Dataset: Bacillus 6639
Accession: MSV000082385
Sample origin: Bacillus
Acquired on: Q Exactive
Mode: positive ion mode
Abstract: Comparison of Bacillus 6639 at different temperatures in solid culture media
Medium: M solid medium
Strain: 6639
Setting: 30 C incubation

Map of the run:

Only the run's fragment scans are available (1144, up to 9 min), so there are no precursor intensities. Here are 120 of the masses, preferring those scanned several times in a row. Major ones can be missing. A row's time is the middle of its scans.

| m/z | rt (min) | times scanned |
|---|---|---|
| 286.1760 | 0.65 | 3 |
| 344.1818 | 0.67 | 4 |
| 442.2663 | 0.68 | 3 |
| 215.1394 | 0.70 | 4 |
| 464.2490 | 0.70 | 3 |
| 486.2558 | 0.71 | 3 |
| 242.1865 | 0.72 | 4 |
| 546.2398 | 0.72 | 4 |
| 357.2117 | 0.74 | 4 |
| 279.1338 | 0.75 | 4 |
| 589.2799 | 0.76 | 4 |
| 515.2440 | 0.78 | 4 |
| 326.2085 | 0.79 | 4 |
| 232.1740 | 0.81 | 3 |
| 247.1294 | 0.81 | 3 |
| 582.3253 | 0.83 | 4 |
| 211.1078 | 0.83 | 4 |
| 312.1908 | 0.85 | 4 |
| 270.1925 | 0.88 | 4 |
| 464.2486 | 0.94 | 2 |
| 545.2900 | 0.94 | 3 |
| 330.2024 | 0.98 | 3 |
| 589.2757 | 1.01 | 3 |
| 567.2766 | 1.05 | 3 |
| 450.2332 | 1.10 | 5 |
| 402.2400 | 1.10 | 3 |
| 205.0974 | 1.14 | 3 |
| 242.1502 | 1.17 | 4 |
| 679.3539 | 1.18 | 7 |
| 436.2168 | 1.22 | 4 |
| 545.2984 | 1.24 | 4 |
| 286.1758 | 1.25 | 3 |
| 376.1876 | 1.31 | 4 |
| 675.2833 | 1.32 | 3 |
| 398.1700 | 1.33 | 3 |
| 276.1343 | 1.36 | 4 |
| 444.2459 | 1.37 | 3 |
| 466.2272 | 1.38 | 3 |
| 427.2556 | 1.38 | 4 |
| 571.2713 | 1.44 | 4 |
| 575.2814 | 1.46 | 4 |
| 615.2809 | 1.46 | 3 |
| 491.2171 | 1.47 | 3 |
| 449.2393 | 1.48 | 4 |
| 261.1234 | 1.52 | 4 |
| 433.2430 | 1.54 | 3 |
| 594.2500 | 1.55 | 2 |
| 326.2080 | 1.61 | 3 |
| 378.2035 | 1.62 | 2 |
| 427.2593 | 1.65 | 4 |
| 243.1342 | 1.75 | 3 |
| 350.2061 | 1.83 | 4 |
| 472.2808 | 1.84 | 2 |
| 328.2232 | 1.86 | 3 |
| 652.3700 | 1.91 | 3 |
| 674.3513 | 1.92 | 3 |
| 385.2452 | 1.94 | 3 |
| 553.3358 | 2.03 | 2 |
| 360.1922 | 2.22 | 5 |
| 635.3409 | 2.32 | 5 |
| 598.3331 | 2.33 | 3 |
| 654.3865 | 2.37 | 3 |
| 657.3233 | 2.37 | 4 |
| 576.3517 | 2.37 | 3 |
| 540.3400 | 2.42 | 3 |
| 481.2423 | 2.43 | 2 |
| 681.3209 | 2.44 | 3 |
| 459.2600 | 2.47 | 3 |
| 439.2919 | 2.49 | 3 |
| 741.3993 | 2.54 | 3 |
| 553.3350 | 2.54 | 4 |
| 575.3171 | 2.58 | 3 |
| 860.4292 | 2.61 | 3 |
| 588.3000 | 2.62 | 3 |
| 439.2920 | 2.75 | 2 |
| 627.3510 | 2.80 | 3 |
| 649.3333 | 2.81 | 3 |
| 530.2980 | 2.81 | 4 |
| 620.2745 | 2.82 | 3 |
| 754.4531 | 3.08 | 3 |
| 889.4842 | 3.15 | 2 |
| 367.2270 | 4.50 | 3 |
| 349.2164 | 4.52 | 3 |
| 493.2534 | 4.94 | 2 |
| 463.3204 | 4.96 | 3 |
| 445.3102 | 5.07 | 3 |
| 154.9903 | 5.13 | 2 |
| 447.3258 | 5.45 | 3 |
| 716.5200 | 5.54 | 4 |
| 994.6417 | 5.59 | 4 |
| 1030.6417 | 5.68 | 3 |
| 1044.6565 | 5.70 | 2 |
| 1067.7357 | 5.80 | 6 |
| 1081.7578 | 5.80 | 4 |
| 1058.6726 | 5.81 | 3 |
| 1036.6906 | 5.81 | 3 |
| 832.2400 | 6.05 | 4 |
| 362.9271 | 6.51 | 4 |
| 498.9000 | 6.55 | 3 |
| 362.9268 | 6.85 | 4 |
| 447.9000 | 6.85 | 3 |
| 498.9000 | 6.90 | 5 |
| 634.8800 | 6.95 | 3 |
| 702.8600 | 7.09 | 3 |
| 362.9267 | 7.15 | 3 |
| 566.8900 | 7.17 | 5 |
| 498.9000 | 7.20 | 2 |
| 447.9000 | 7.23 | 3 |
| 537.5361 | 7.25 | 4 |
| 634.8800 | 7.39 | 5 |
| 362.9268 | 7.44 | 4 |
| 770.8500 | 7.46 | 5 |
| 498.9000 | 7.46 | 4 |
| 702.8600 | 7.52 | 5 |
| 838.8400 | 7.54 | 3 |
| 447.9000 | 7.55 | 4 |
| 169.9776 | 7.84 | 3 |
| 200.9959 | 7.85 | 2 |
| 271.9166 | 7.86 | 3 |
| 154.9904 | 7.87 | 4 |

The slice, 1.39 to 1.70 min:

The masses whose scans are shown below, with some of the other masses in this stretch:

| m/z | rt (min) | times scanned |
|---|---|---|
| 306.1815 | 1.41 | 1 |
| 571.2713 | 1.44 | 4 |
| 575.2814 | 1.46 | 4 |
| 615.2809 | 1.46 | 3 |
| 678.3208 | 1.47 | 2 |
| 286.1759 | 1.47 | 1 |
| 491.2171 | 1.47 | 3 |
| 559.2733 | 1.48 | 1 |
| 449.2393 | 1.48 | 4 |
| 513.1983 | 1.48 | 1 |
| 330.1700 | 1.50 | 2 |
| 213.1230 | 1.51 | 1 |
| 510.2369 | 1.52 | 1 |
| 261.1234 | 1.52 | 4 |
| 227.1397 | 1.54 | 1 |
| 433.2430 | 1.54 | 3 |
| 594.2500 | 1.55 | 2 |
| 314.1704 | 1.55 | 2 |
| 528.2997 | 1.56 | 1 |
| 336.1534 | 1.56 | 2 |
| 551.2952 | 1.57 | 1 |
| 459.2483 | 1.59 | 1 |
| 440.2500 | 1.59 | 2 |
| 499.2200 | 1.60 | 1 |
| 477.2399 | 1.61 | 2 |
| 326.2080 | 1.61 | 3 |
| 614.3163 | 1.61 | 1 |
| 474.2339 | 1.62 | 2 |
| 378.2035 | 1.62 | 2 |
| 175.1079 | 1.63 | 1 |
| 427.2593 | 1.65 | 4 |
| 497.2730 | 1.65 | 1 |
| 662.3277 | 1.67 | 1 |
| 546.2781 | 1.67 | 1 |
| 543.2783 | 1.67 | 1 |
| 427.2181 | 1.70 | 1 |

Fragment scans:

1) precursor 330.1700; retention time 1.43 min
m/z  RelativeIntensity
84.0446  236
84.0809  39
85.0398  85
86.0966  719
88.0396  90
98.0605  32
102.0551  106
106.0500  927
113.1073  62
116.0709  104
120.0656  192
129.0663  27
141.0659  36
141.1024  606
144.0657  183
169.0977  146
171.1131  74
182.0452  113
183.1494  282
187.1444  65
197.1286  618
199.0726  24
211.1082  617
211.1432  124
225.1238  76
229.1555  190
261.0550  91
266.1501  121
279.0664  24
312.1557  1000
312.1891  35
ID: C19H24NO4+; most likely C19H23NO4 as [M+H]+. No structure assigned.

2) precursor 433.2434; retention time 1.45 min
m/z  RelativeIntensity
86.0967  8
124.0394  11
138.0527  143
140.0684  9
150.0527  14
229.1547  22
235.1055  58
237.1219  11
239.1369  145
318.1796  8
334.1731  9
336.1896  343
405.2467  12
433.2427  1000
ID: [M+Na]+ of C20H34N4O5; a weak lead is CC(C)C(N)C(=O)NC(C(=O)N1CCCC1C(=O)N1CCCC1C(=O)O)C(C)C or something close to it. Confidence 0.67. Likely class: Polypeptides.
Fragment ions:
138.0527 = C5H9NNaO2+
150.0527 = C6H9NNaO2+
229.1547 = C11H21N2O3+
235.1055 = C10H16N2NaO3+
239.1369 = C10H20N2NaO3+
336.1896 = C15H27N3NaO4+
433.2427 = precursor

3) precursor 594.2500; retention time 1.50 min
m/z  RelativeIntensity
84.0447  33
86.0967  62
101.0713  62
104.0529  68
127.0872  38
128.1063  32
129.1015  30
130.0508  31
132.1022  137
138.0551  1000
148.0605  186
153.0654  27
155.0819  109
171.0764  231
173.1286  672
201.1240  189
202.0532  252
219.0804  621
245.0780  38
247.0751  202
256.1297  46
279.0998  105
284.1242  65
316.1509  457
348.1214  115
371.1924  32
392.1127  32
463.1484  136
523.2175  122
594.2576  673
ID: By mass alone: 173.1286 C8H17N2O2+, 171.0764 C7H11N2O3+, 155.0819 C7H11N2O2+, 138.0551 C7H8NO2+, 132.1022 C6H14NO2+, 101.0713 C4H9N2O+, 86.0967 C5H12N+. Formula candidates: C24H40N3O14+, score 0.27.

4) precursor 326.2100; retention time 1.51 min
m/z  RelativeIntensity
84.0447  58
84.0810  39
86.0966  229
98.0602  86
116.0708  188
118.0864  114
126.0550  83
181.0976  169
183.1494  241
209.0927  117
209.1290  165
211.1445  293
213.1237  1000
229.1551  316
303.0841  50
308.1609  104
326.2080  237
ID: By mass alone: 126.0550 C6H8NO2+, 118.0864 C5H12NO2+, 116.0708 C5H10NO2+, 98.0602 C5H8NO+, 86.0966 C5H12N+, 84.0447 C4H6NO+.

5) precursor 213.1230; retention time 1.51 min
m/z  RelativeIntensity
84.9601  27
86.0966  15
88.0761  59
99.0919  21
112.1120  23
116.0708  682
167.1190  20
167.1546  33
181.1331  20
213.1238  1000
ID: Composition C10H17N2O3+; not identified further. Confidence 0.96.
Fragment ions:
88.0761 = C4H10NO+
116.0708 = C5H10NO2+
213.1238 = precursor

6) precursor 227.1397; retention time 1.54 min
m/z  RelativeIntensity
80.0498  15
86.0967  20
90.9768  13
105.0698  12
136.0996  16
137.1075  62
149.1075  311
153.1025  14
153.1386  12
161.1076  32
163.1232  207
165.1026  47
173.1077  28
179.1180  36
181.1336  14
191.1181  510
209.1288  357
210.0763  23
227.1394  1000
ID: C11H19N2O3+; most likely C11H18N2O3 as [M+H]+. No structure assigned. Confidence 0.99.
Fragment ions:
137.1075 = C8H13N2+
149.1075 = C9H13N2+
161.1076 = C10H13N2+
163.1232 = C10H15N2+
165.1026 = C9H13N2O+
173.1077 = C11H13N2+
179.1180 = C10H15N2O+
191.1181 = C11H15N2O+
209.1288 = C11H17N2O2+
227.1394 = precursor
Candidates for C11H18N2O3 [M+H]+, with the chance of each:
Cc1nc(C)c(CC(O)C(O)CO)nc1C (in silico) 12%
other 88%

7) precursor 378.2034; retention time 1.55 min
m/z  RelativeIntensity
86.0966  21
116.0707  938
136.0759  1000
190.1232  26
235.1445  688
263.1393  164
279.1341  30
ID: C19H28N3O5+; most likely C19H27N3O5 as [M+H]+. No structure assigned. Confidence 0.99. Likely class: Carboxylic acids and derivatives.
Fragment ions:
116.0707 = C5H10NO2+
136.0759 = C8H10NO+
235.1445 = C13H19N2O2+
263.1393 = C14H19N2O3+
Candidates for C19H27N3O5 [M+H]+, with the chance of each:
Val-Tyr-Pro, CC(C)C(N)C(=O)NC(Cc1ccc(O)cc1)C(=O)N1CCCC1C(=O)O 27%
Tyr-Val-Pro, CC(C)C(NC(=O)C(N)Cc1ccc(O)cc1)C(=O)N1CCCC1C(=O)O 20%
other 53%

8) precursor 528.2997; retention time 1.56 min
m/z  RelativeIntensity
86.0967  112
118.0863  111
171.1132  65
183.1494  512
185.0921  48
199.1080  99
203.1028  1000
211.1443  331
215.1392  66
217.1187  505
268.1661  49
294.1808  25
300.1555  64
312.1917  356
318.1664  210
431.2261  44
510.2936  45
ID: C24H42N5O8+; most likely C24H41N5O8 as [M+H]+. No structure assigned. Confidence 0.95.
Fragment ions:
86.0967 = C5H12N+
118.0863 = C5H12NO2+
171.1132 = C8H15N2O2+
183.1494 = C10H19N2O+
185.0921 = C8H13N2O3+
199.1080 = C9H15N2O3+
203.1028 = C8H15N2O4+
211.1443 = C11H19N2O2+
215.1392 = C10H19N2O3+
217.1187 = C9H17N2O4+
268.1661 = C13H22N3O3+
300.1555 = C13H22N3O5+
312.1917 = C15H26N3O4+
318.1664 = C13H24N3O6+
510.2936 = C24H40N5O7+
Candidates for C24H41N5O8 [M+H]+, with the chance of each:
CC(C)CC(NC(=O)C1CCCN1)C(=O)NC(C(=O)N1CCCC1C(=O)NC(C(=O)O)C(C)O)C(C)O (in silico) 13%
CCC(C)C(NC(=O)C1CCCN1)C(=O)NC(C(=O)N1CCCC1C(=O)NC(C(=O)O)C(C)O)C(C)O (in silico) 5%
other 82%

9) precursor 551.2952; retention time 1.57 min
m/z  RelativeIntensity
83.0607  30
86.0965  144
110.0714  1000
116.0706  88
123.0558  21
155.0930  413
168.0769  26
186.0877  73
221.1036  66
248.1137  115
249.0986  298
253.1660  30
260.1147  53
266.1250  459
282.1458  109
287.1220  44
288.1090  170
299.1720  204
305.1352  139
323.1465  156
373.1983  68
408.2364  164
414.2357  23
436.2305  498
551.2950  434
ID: C24H39N8O7+; most likely C24H38N8O7 as [M+H]+. No structure assigned. Confidence 1.00. Likely class: Polypeptides.
Fragment ions:
86.0965 = C5H12N+
110.0714 = C5H8N3+
116.0706 = C5H10NO2+
155.0930 = C6H11N4O+
186.0877 = C7H12N3O3+
221.1036 = C10H13N4O2+
249.0986 = C11H13N4O3+
260.1147 = C12H14N5O2+
266.1250 = C11H16N5O3+
287.1220 = C8H15N8O4+
323.1465 = C13H19N6O4+
408.2364 = C18H30N7O4+
436.2305 = C19H30N7O5+
551.2950 = precursor
Candidates for C24H38N8O7 [M+H]+, with the chance of each:
CCC(C)C(NC(=O)CNC(=O)C(CCC(N)=O)NC(=O)C(N)Cc1cnc[nH]1)C(=O)N1CCCC1C(=O)O (in silico) 7%
CC(C)CC(NC(=O)CNC(=O)C(CCC(N)=O)NC(=O)C(N)Cc1cnc[nH]1)C(=O)N1CCCC1C(=O)O (in silico) 5%
other 88%

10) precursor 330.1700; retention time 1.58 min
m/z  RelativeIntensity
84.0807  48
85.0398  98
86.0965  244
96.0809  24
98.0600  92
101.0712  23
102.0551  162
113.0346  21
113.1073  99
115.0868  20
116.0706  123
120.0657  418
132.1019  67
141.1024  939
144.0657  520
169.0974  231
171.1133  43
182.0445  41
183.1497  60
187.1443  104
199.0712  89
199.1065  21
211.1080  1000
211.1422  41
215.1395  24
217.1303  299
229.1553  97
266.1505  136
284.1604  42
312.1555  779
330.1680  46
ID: Tentative composition C19H24NO4+. A better scan would help confirm this.

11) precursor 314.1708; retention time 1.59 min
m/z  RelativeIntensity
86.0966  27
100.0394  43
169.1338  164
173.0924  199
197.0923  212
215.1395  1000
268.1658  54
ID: Composition C14H24N3O5+; not identified further. Confidence 0.95.
Fragment ions:
100.0394 = C4H6NO2+
169.1338 = C9H17N2O+
173.0924 = C7H13N2O3+
197.0923 = C9H13N2O3+
215.1395 = C10H19N2O3+
268.1658 = C13H22N3O3+

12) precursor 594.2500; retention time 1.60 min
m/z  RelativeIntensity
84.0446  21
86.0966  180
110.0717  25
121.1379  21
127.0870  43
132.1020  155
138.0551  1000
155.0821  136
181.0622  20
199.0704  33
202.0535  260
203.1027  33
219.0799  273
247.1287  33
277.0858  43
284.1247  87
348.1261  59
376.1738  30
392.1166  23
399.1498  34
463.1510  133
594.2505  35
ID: By mass alone: 155.0821 C7H11N2O2+, 138.0551 C7H8NO2+, 132.1020 C6H14NO2+, 86.0966 C5H12N+. Formula candidates: C24H40N3O14+, score 0.30.

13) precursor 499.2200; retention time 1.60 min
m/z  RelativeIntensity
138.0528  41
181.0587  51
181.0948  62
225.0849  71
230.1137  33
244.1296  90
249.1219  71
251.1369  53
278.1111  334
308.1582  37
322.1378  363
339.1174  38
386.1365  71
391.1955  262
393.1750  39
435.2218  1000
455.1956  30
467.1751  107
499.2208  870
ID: C20H36N4NaO7S+; most likely C20H36N4O7S as [M+Na]+. No structure assigned. Confidence 0.93.
Fragment ions:
138.0528 = C5H9NNaO2+
181.0587 = C6H10N2NaO3+
181.0948 = C7H14N2NaO2+
225.0849 = C8H14N2NaO4+
244.1296 = C10H18N3O4+
249.1219 = C11H18N2NaO3+
251.1369 = C11H20N2NaO3+
278.1111 = C11H17N3NaO4+
322.1378 = C13H21N3NaO5+
386.1365 = C14H25N3NaO6S+
391.1955 = C17H28N4NaO5+
435.2218 = C19H32N4NaO6+
499.2208 = precursor

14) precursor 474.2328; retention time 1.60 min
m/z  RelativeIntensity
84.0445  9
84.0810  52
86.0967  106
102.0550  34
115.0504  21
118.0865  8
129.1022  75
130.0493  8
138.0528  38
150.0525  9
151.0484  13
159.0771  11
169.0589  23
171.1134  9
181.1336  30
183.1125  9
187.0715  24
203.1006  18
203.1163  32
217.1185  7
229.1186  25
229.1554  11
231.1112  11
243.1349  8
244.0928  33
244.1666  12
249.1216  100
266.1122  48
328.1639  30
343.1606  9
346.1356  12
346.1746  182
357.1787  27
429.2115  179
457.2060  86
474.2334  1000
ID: C21H33N5NaO6+; most likely C21H33N5O6 as [M+Na]+. No structure assigned. Confidence 0.99.
Fragment ions:
84.0445 = C4H6NO+
84.0810 = C5H10N+
86.0967 = C5H12N+
102.0550 = C4H8NO2+
115.0504 = C4H7N2O2+
118.0865 = C5H12NO2+
129.1022 = C6H13N2O+
130.0493 = C5H8NO3+
138.0528 = C5H9NNaO2+
150.0525 = C6H9NNaO2+
151.0484 = C5H8N2NaO2+
159.0771 = C6H11N2O3+
169.0589 = C5H10N2NaO3+
171.1134 = C8H15N2O2+
181.1336 = C10H17N2O+
183.1125 = C9H15N2O2+
187.0715 = C7H11N2O4+
203.1006 = C6H16N2NaO4+
203.1163 = C10H16N2NaO+
217.1185 = C9H17N2O4+
229.1186 = C10H17N2O4+
229.1554 = C11H21N2O3+
231.1112 = C11H16N2NaO2+
244.0928 = C9H14N3O5+
249.1216 = C11H18N2NaO3+
266.1122 = C10H17N3NaO4+
328.1639 = C16H23N3NaO3+
346.1746 = C16H25N3NaO4+
429.2115 = C20H30N4NaO5+
457.2060 = C21H30N4NaO6+
474.2334 = precursor

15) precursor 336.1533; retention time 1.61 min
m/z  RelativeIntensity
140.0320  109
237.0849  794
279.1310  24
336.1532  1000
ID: C14H23N3NaO5+; most likely C14H23N3O5 as [M+Na]+. No structure assigned. Confidence 0.99.
Fragment ions:
140.0320 = C4H7NNaO3+
237.0849 = C9H14N2NaO4+
336.1532 = precursor

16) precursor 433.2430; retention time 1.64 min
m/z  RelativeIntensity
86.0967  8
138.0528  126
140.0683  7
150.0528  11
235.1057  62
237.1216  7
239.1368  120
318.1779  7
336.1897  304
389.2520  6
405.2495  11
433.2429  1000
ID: [M+Na]+ of C20H34N4O5; a weak lead is CC(C)C(N)C(=O)NC(C(=O)N1CCCC1C(=O)N1CCCC1C(=O)O)C(C)C or something close to it. Confidence 0.67.
Fragment ions:
138.0528 = C5H9NNaO2+
235.1057 = C10H16N2NaO3+
239.1368 = C10H20N2NaO3+
336.1897 = C15H27N3NaO4+
433.2429 = precursor

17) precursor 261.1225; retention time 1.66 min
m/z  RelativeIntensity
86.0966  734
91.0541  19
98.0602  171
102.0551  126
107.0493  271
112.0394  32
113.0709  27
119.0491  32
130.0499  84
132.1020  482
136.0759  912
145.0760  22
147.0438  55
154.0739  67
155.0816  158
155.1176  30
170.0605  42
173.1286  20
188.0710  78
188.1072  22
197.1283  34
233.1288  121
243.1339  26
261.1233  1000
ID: [M+H]+ of C14H16N2O3; a weak lead is cyclo(tyrosyl-prolyl), O=C1NC(Cc2ccc(O)cc2)C(=O)N2CCCC12 or something close to it. Confidence 0.64.
Fragment ions:
86.0966 = C5H12N+
98.0602 = C5H8NO+
102.0551 = C4H8NO2+
107.0493 = C7H7O+
130.0499 = C5H8NO3+
136.0759 = C8H10NO+
147.0438 = C9H7O2+
155.0816 = C7H11N2O2+
170.0605 = C11H8NO+
188.0710 = C11H10NO2+
233.1288 = C13H17N2O2+
261.1233 = precursor

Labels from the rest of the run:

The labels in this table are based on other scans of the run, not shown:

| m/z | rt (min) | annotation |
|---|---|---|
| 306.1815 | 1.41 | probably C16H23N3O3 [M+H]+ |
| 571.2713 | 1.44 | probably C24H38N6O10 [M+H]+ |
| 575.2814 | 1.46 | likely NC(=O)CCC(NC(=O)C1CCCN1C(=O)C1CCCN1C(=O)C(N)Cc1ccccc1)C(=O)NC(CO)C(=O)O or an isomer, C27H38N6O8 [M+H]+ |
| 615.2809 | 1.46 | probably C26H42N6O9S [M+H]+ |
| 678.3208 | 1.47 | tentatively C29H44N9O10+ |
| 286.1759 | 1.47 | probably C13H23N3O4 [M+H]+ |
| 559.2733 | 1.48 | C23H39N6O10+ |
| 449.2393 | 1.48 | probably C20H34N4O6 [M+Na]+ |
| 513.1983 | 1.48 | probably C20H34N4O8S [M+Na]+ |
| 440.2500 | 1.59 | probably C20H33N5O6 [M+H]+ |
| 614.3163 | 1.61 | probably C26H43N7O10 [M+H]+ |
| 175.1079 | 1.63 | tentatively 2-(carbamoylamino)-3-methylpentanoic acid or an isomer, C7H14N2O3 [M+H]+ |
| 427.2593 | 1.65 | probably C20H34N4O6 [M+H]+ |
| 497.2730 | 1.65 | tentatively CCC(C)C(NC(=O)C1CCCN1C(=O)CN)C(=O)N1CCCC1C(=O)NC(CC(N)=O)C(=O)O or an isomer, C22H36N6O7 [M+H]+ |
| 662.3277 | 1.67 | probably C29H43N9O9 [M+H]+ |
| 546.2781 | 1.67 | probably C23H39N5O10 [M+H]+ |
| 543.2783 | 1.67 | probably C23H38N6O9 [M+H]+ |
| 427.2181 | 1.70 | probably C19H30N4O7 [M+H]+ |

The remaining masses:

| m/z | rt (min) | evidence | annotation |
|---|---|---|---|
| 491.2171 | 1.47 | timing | probably [M+H]+ of the molecule that gives 513.1983 (C20H34N4O8S) |
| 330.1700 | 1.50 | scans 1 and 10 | probably C19H23NO4 [M+H]+ |
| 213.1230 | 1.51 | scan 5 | C10H17N2O3+ |
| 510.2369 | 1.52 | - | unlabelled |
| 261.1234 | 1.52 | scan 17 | tentatively cyclo(tyrosyl-prolyl) or an isomer, C14H16N2O3 [M+H]+ |
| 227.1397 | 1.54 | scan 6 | probably C11H18N2O3 [M+H]+ |
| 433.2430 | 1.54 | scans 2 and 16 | tentatively CC(C)C(N)C(=O)NC(C(=O)N1CCCC1C(=O)N1CCCC1C(=O)O)C(C)C or an isomer, C20H34N4O5 [M+Na]+ |
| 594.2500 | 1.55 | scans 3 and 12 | unlabelled |
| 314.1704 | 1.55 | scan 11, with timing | probably [M+H]+ of the molecule that gives 336.1534 (C14H23N3O5) |
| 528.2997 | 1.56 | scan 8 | probably C24H41N5O8 [M+H]+ |
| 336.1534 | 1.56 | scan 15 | probably C14H23N3O5 [M+Na]+ |
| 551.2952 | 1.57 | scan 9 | probably C24H38N8O7 [M+H]+ |
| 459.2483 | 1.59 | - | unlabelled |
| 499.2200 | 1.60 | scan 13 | probably C20H36N4O7S [M+Na]+ |
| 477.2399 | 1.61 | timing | probably [M+H]+ of the molecule that gives 499.2200 (C20H36N4O7S) |
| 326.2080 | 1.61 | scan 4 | unlabelled |
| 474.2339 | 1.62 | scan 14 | probably C21H33N5O6 [M+Na]+ |
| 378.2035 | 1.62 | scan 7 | probably C19H27N3O5 [M+H]+ |

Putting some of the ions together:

- At 1.48 min, 2 masses probably come from one molecule, C20H34N4O8S: 513.1983 [M+Na]+ and 491.2171 [M+H]+.
- At 1.56 min, 2 masses probably come from one molecule, C14H23N3O5: 336.1534 [M+Na]+ and 314.1704 [M+H]+.
- At 1.60 min, 2 masses probably come from one molecule, C20H36N4O7S: 499.2200 [M+Na]+ and 477.2399 [M+H]+.